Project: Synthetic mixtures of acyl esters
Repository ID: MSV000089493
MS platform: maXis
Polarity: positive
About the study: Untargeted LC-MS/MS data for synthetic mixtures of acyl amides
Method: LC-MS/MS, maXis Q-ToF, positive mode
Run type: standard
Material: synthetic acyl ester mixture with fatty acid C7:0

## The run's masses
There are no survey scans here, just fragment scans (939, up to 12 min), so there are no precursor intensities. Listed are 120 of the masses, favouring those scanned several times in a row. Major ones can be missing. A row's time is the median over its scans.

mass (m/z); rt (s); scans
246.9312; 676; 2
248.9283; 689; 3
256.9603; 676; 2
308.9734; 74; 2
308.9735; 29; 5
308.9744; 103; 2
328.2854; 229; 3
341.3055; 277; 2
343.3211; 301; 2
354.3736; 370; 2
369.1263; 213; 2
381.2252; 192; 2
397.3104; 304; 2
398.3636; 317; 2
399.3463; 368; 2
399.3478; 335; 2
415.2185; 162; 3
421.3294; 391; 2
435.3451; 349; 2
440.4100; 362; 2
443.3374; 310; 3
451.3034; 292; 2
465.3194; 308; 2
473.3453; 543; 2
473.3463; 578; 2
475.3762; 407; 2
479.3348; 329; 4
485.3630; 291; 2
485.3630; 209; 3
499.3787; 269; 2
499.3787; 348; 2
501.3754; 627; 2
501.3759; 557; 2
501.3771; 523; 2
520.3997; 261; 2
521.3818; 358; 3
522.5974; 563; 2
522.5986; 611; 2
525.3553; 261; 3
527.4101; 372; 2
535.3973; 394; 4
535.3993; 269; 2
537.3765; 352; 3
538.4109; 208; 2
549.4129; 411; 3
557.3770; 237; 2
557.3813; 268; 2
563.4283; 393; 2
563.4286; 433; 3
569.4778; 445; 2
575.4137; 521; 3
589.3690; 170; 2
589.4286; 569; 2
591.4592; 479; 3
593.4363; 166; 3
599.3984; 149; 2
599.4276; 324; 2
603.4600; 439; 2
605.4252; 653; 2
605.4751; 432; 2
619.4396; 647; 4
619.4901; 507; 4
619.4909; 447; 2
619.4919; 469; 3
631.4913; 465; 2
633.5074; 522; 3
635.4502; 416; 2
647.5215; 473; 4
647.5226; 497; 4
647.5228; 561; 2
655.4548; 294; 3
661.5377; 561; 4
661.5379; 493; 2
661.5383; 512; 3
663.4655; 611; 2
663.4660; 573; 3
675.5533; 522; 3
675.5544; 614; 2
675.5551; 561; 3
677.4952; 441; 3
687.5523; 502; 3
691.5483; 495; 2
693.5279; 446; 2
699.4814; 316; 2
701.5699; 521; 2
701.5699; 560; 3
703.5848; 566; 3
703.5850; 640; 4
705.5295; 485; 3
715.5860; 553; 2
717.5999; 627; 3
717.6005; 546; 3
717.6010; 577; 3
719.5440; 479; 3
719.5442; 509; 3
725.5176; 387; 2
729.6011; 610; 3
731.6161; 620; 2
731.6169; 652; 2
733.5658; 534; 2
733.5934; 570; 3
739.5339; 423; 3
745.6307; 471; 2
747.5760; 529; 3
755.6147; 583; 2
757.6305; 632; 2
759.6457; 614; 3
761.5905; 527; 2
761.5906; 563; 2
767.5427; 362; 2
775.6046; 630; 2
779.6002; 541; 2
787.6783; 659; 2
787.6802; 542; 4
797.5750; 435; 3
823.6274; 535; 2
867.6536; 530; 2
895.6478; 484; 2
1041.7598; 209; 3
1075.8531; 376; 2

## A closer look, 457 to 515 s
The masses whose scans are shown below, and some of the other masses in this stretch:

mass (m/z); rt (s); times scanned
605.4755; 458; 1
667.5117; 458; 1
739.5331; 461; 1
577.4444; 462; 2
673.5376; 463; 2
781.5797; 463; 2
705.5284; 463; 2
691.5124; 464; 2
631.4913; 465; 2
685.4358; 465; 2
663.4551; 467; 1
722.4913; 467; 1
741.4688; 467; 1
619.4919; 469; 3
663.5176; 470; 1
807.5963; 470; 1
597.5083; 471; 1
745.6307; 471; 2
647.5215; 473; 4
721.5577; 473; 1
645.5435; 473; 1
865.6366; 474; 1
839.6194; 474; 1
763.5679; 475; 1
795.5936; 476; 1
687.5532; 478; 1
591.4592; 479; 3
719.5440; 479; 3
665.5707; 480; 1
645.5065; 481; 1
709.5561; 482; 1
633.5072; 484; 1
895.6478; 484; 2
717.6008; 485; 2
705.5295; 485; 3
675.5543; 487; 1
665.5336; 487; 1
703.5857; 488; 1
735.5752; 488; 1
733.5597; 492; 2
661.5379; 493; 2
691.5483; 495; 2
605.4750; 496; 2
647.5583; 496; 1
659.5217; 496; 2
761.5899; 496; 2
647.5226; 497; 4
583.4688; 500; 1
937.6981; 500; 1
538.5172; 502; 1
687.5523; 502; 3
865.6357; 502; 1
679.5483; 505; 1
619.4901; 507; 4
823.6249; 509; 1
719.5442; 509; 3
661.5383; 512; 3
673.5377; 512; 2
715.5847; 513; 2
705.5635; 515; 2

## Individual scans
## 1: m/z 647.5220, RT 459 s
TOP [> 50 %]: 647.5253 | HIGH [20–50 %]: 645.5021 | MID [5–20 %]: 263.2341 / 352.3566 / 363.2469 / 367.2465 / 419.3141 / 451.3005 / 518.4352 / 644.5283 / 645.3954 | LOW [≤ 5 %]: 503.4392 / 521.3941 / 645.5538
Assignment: Best ion formula, uncertain: C38H72NaO6+. This ion alone may not settle the call.

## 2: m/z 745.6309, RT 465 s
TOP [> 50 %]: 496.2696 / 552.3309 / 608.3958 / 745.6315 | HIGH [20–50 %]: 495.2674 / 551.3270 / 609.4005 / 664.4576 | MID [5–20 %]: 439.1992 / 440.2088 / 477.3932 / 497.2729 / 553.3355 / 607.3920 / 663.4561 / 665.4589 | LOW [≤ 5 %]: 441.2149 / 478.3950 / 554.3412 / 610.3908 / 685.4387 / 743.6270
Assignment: Best ion formula, uncertain: C45H86NaO6+. This scan alone may not settle the call. Some main peaks are unassigned, so the spectrum may be mixed.

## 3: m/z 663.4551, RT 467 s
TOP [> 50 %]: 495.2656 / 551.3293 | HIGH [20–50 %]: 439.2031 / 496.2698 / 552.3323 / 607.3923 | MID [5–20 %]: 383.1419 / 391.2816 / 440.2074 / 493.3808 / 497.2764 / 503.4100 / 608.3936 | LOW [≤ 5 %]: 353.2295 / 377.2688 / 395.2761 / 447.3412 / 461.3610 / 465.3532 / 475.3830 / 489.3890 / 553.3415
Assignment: Neutral formula C42H63O4P ([M+H]+); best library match Tris(2,4-di-tert-butylphenyl)phosphate, SMILES CC(C)(C)c1ccc(OP(=O)(Oc2ccc(C(C)(C)C)cc2C(C)(C)C)Oc2ccc(C(C)(C)C)cc2C(C)(C)C)c(C(C)(C)C)c1. Class: Organic acids and derivatives > Organic phosphoric acids and derivatives.
Annotated peaks:
383.1419 C22H24O4P+
439.2031 C26H32O4P+
495.2656 C30H40O4P+
551.3293 C34H48O4P+
607.3923 C38H56O4P+ loss of C4H8

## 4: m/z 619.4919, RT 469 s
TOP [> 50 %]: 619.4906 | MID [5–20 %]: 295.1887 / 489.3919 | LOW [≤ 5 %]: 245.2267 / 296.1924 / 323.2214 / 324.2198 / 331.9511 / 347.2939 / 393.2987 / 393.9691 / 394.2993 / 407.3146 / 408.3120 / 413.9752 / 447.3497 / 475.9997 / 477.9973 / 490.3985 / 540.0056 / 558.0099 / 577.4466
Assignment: Best ion formula, uncertain: C36H68NaO6+. This scan alone may not settle the call.
Annotated peaks:
245.2267 C18H29+
295.1887 C15H28NaO4+
323.2214 C19H31O4+
489.3919 C29H54NaO4+
577.4466 C33H62NaO6+ loss of C3H6
619.4906 C36H68NaO6+ precursor

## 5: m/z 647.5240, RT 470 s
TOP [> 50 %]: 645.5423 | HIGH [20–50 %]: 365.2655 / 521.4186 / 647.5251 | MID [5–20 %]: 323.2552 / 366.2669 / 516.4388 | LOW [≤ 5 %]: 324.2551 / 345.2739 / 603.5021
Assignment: Best ion formula, uncertain: C38H72NaO6+. This scan alone may not settle the call.

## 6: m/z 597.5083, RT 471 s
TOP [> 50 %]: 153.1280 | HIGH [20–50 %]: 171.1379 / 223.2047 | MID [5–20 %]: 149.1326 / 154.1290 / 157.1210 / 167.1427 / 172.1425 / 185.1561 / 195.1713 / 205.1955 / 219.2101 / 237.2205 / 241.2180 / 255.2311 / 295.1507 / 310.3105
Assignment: The ion is C36H69O6+.
Annotated peaks:
149.1326 C11H17+
153.1280 C10H17O+
167.1427 C11H19O+
171.1379 C10H19O2+
205.1955 C15H25+
219.2101 C16H27+
237.2205 C16H29O+
255.2311 C16H31O2+

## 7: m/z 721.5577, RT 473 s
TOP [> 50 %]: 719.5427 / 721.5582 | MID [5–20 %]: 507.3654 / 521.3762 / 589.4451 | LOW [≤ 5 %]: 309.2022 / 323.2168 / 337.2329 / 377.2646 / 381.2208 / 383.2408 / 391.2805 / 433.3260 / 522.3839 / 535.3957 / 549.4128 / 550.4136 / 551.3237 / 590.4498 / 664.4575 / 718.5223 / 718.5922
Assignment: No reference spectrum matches. Formula candidates: C38H77N2O10+ 0.31.

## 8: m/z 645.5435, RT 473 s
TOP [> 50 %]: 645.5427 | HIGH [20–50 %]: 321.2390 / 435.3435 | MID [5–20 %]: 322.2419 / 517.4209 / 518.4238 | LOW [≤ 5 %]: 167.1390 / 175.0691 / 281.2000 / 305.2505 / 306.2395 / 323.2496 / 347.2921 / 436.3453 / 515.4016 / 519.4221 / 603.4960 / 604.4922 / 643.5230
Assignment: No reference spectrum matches. Formula candidates: C36H73N2O7+ 0.08.

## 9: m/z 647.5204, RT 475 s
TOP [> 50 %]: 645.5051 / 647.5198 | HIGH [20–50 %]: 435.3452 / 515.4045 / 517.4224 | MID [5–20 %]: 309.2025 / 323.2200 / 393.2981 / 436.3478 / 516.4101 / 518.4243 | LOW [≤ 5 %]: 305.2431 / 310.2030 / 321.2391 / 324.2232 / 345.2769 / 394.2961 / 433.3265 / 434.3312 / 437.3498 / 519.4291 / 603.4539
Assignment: Best ion formula, uncertain: C38H72NaO6+. This scan alone may not settle the call.

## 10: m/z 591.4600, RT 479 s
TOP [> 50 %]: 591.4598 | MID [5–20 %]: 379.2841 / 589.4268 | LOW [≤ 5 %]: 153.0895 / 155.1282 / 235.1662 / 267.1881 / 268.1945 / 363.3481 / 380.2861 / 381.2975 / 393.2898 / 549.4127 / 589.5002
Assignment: Best ion formula, uncertain: C34H64NaO6+. This scan alone may not settle the call.

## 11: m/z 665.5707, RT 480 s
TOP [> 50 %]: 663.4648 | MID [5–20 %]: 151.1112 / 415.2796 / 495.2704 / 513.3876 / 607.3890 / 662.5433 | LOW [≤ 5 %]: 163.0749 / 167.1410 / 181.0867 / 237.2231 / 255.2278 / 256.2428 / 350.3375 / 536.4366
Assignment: Best ion formula, uncertain: C41H77O6+. This ion alone may not settle the call. Some main peaks are unassigned, so the spectrum may be mixed.

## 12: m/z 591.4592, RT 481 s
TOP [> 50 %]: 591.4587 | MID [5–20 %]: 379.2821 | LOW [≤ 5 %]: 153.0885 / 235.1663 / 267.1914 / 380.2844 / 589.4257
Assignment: Best ion formula, uncertain: C34H64NaO6+.
Annotated peaks:
153.0885 C7H14NaO2+
235.1663 C13H24NaO2+
379.2821 C21H40NaO4+
591.4587 C34H64NaO6+ precursor

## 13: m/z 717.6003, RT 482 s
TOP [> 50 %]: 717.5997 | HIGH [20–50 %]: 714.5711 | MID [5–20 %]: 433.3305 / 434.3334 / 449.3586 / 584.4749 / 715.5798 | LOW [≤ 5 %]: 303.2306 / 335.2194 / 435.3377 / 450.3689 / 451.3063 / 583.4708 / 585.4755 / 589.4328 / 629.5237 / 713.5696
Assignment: Best ion formula, uncertain: C43H82NaO6+. This scan alone may not settle the call.

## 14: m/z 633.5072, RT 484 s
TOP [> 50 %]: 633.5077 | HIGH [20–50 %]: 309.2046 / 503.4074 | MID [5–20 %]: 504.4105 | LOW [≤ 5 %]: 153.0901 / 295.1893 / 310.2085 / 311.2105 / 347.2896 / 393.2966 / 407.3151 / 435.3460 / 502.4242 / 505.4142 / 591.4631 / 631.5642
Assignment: Best ion formula, uncertain: C37H70NaO6+.
Annotated peaks:
309.2046 C16H30NaO4+
503.4074 C30H56NaO4+
633.5077 C37H70NaO6+ precursor

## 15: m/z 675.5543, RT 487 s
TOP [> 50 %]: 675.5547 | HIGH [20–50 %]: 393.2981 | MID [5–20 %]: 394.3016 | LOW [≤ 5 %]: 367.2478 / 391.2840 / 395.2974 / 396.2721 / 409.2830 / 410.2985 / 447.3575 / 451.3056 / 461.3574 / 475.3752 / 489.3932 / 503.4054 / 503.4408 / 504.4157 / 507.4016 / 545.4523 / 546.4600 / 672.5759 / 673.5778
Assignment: Best ion formula, uncertain: C40H76NaO6+.
Annotated peaks:
393.2981 C22H42NaO4+
545.4523 C33H62NaO4+
675.5547 C40H76NaO6+ precursor

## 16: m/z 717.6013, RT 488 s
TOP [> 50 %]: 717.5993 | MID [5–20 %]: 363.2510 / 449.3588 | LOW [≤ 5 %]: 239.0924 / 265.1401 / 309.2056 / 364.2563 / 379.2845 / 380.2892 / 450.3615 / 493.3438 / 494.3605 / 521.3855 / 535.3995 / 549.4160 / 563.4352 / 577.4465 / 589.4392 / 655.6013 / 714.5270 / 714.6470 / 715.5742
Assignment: Best ion formula, uncertain: C43H82NaO6+.
Annotated peaks:
309.2056 C18H29O4+
363.2510 C20H36NaO4+
379.2845 C23H39O4+
449.3588 C26H50NaO4+
535.3995 C30H56NaO6+
577.4465 C33H62NaO6+
655.6013 C42H80NaO3+ loss of CH2O3
717.5993 C43H82NaO6+ precursor

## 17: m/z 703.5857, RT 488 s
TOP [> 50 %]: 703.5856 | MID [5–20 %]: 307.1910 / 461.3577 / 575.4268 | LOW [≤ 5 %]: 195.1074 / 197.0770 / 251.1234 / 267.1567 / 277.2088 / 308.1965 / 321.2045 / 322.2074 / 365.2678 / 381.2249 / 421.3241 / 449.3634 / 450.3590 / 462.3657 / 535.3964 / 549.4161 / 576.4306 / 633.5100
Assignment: Best ion formula, uncertain: C42H80NaO6+.
Annotated peaks:
267.1567 C13H24NaO4+
307.1910 C18H27O4+
321.2045 C17H30NaO4+
381.2249 C19H34NaO6+
449.3634 C28H49O4+
535.3964 C30H56NaO6+
575.4268 C33H60NaO6+
633.5100 C37H70NaO6+ loss of C5H10
703.5856 C42H80NaO6+ precursor

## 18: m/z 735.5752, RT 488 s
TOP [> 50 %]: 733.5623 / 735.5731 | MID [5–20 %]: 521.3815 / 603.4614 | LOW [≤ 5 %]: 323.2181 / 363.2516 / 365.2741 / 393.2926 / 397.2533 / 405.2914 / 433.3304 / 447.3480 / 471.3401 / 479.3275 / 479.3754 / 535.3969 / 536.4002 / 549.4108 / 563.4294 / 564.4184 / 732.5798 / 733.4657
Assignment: Best ion formula, uncertain: C42H80NaO8+.

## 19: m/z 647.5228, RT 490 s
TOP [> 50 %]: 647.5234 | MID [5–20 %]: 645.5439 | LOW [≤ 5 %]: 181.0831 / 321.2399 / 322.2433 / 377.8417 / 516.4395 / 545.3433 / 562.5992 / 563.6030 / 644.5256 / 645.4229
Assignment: Best ion formula, uncertain: C38H72NaO6+.

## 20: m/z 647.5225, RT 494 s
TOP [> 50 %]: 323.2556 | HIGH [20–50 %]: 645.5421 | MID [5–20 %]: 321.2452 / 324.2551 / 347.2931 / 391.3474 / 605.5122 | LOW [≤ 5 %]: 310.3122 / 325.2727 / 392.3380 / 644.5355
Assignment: Best ion formula, uncertain: C38H72NaO6+. This scan alone may not settle the call.
Annotated peaks:
323.2556 C18H36NaO3+
347.2931 C21H40NaO2+
605.5122 C36H70NaO5+ loss of C2H2O

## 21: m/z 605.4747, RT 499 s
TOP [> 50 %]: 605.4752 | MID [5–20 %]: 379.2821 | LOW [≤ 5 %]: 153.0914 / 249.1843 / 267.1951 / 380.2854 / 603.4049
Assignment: Best ion formula, uncertain: C35H66NaO6+.
Annotated peaks:
153.0914 C9H13O2+
249.1843 C16H25O2+
267.1951 C16H27O3+
379.2821 C21H40NaO4+
605.4752 C35H66NaO6+ precursor

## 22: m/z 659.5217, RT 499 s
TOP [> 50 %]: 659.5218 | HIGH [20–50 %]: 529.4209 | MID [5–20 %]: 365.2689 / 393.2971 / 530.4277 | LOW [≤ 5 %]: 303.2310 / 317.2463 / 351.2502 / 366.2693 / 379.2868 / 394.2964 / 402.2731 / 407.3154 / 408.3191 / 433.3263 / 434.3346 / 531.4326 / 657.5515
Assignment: Best ion formula, uncertain: C39H72NaO6+. This scan alone may not settle the call.
Annotated peaks:
317.2463 C19H34NaO2+
351.2502 C19H36NaO4+
365.2689 C22H37O4+
393.2971 C22H42NaO4+
529.4209 C32H58NaO4+
659.5218 C39H72NaO6+ precursor

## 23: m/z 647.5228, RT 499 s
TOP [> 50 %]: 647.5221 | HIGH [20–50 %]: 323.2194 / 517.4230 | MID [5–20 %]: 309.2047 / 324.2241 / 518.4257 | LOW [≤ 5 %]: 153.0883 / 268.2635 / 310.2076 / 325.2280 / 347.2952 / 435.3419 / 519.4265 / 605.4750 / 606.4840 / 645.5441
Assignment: Best ion formula, uncertain: C38H72NaO6+.
Annotated peaks:
309.2047 C16H30NaO4+
323.2194 C17H32NaO4+
517.4230 C31H58NaO4+
647.5221 C38H72NaO6+ precursor

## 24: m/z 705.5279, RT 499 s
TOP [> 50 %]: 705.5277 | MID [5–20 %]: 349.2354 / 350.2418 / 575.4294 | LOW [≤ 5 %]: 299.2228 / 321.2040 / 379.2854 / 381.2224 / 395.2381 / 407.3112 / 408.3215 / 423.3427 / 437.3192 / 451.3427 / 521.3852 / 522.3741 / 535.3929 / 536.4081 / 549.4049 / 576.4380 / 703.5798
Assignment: Best ion formula, uncertain: C40H74NaO8+. This scan alone may not settle the call.
Annotated peaks:
299.2228 C17H31O4+
321.2040 C17H30NaO4+
349.2354 C19H34NaO4+
379.2854 C23H39O4+
451.3427 C27H47O5+
521.3852 C31H53O6+
575.4294 C33H60NaO6+
705.5277 C40H74NaO8+ precursor

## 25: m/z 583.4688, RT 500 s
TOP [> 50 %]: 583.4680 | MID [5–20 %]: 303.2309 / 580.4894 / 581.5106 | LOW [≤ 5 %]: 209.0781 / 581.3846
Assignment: Best ion formula, uncertain: C36H64NaO4+. This scan alone may not settle the call.

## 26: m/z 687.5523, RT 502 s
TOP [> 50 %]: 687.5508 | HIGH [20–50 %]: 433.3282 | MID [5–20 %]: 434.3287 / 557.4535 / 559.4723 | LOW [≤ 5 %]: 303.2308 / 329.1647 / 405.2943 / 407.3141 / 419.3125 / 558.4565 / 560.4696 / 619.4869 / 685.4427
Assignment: Best ion formula, uncertain: C41H76NaO6+. This scan alone may not settle the call.
Annotated peaks:
407.3141 C23H44NaO4+
419.3125 C24H44NaO4+
433.3282 C25H46NaO4+
557.4535 C34H62NaO4+
687.5508 C41H76NaO6+ precursor

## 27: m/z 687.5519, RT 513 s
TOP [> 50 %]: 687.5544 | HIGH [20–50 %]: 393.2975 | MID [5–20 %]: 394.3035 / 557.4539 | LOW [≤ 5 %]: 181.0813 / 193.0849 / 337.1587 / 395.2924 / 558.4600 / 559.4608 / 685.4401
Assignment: Best ion formula, uncertain: C41H76NaO6+. This ion alone may not settle the call.
Annotated peaks:
393.2975 C22H42NaO4+
557.4539 C34H62NaO4+
687.5544 C41H76NaO6+ precursor

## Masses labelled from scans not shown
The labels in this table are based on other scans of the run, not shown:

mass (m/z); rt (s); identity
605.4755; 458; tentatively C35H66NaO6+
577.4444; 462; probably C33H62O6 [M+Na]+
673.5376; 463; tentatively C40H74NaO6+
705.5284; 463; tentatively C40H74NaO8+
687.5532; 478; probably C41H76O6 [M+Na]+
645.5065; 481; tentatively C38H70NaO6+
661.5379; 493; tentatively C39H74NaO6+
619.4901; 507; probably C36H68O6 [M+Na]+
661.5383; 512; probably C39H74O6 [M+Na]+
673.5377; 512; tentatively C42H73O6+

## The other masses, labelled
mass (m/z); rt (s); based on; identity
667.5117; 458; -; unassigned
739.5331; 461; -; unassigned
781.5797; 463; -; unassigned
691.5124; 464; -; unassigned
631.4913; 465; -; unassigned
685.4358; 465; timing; probably [M+Na]+ of the molecule that gives 663.4551 (putatively Tris(2,4-di-tert-butylphenyl)phosphate), usually a lab contaminant
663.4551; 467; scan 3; putatively Tris(2,4-di-tert-butylphenyl)phosphate, C42H63O4P [M+H]+, usually a lab contaminant
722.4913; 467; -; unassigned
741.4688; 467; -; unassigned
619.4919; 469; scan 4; tentatively C36H68NaO6+
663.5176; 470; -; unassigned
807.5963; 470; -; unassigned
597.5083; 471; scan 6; C36H69O6+
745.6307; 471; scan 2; tentatively C45H86NaO6+ (the spectrum may be mixed)
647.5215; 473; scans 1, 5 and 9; tentatively C38H72NaO6+
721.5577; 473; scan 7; unassigned
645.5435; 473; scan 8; unassigned
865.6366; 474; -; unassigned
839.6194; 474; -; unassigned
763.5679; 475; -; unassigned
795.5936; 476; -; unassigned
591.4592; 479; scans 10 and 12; tentatively C34H64NaO6+
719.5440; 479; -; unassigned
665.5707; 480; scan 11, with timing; probably [M+H]+ of the molecule that gives 687.5532 (C41H76O6)
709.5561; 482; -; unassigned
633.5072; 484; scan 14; tentatively C37H70NaO6+
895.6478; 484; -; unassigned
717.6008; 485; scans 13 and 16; tentatively C43H82NaO6+
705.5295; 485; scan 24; tentatively C40H74NaO8+
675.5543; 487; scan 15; tentatively C40H76NaO6+
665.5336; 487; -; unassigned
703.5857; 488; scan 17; tentatively C42H80NaO6+
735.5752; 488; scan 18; tentatively C42H80NaO8+
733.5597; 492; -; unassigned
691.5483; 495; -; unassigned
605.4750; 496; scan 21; tentatively C35H66NaO6+
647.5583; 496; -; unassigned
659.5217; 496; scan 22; tentatively C39H72NaO6+
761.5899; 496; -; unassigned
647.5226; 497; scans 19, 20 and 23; tentatively C38H72NaO6+
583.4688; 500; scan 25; tentatively C36H64NaO4+
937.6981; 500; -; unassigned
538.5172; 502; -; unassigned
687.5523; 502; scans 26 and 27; tentatively C41H76NaO6+
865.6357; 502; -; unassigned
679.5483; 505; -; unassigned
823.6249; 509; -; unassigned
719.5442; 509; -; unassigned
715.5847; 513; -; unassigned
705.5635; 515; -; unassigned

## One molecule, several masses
- At 467 s, 2 masses probably come from one molecule, putatively Tris(2,4-di-tert-butylphenyl)phosphate (C42H63O4P), usually a lab contaminant: 663.4551 [M+H]+ and 685.4358 [M+Na]+.
- At 478 s, 2 masses probably come from one molecule, C41H76O6: 687.5532 [M+Na]+ and 665.5707 [M+H]+.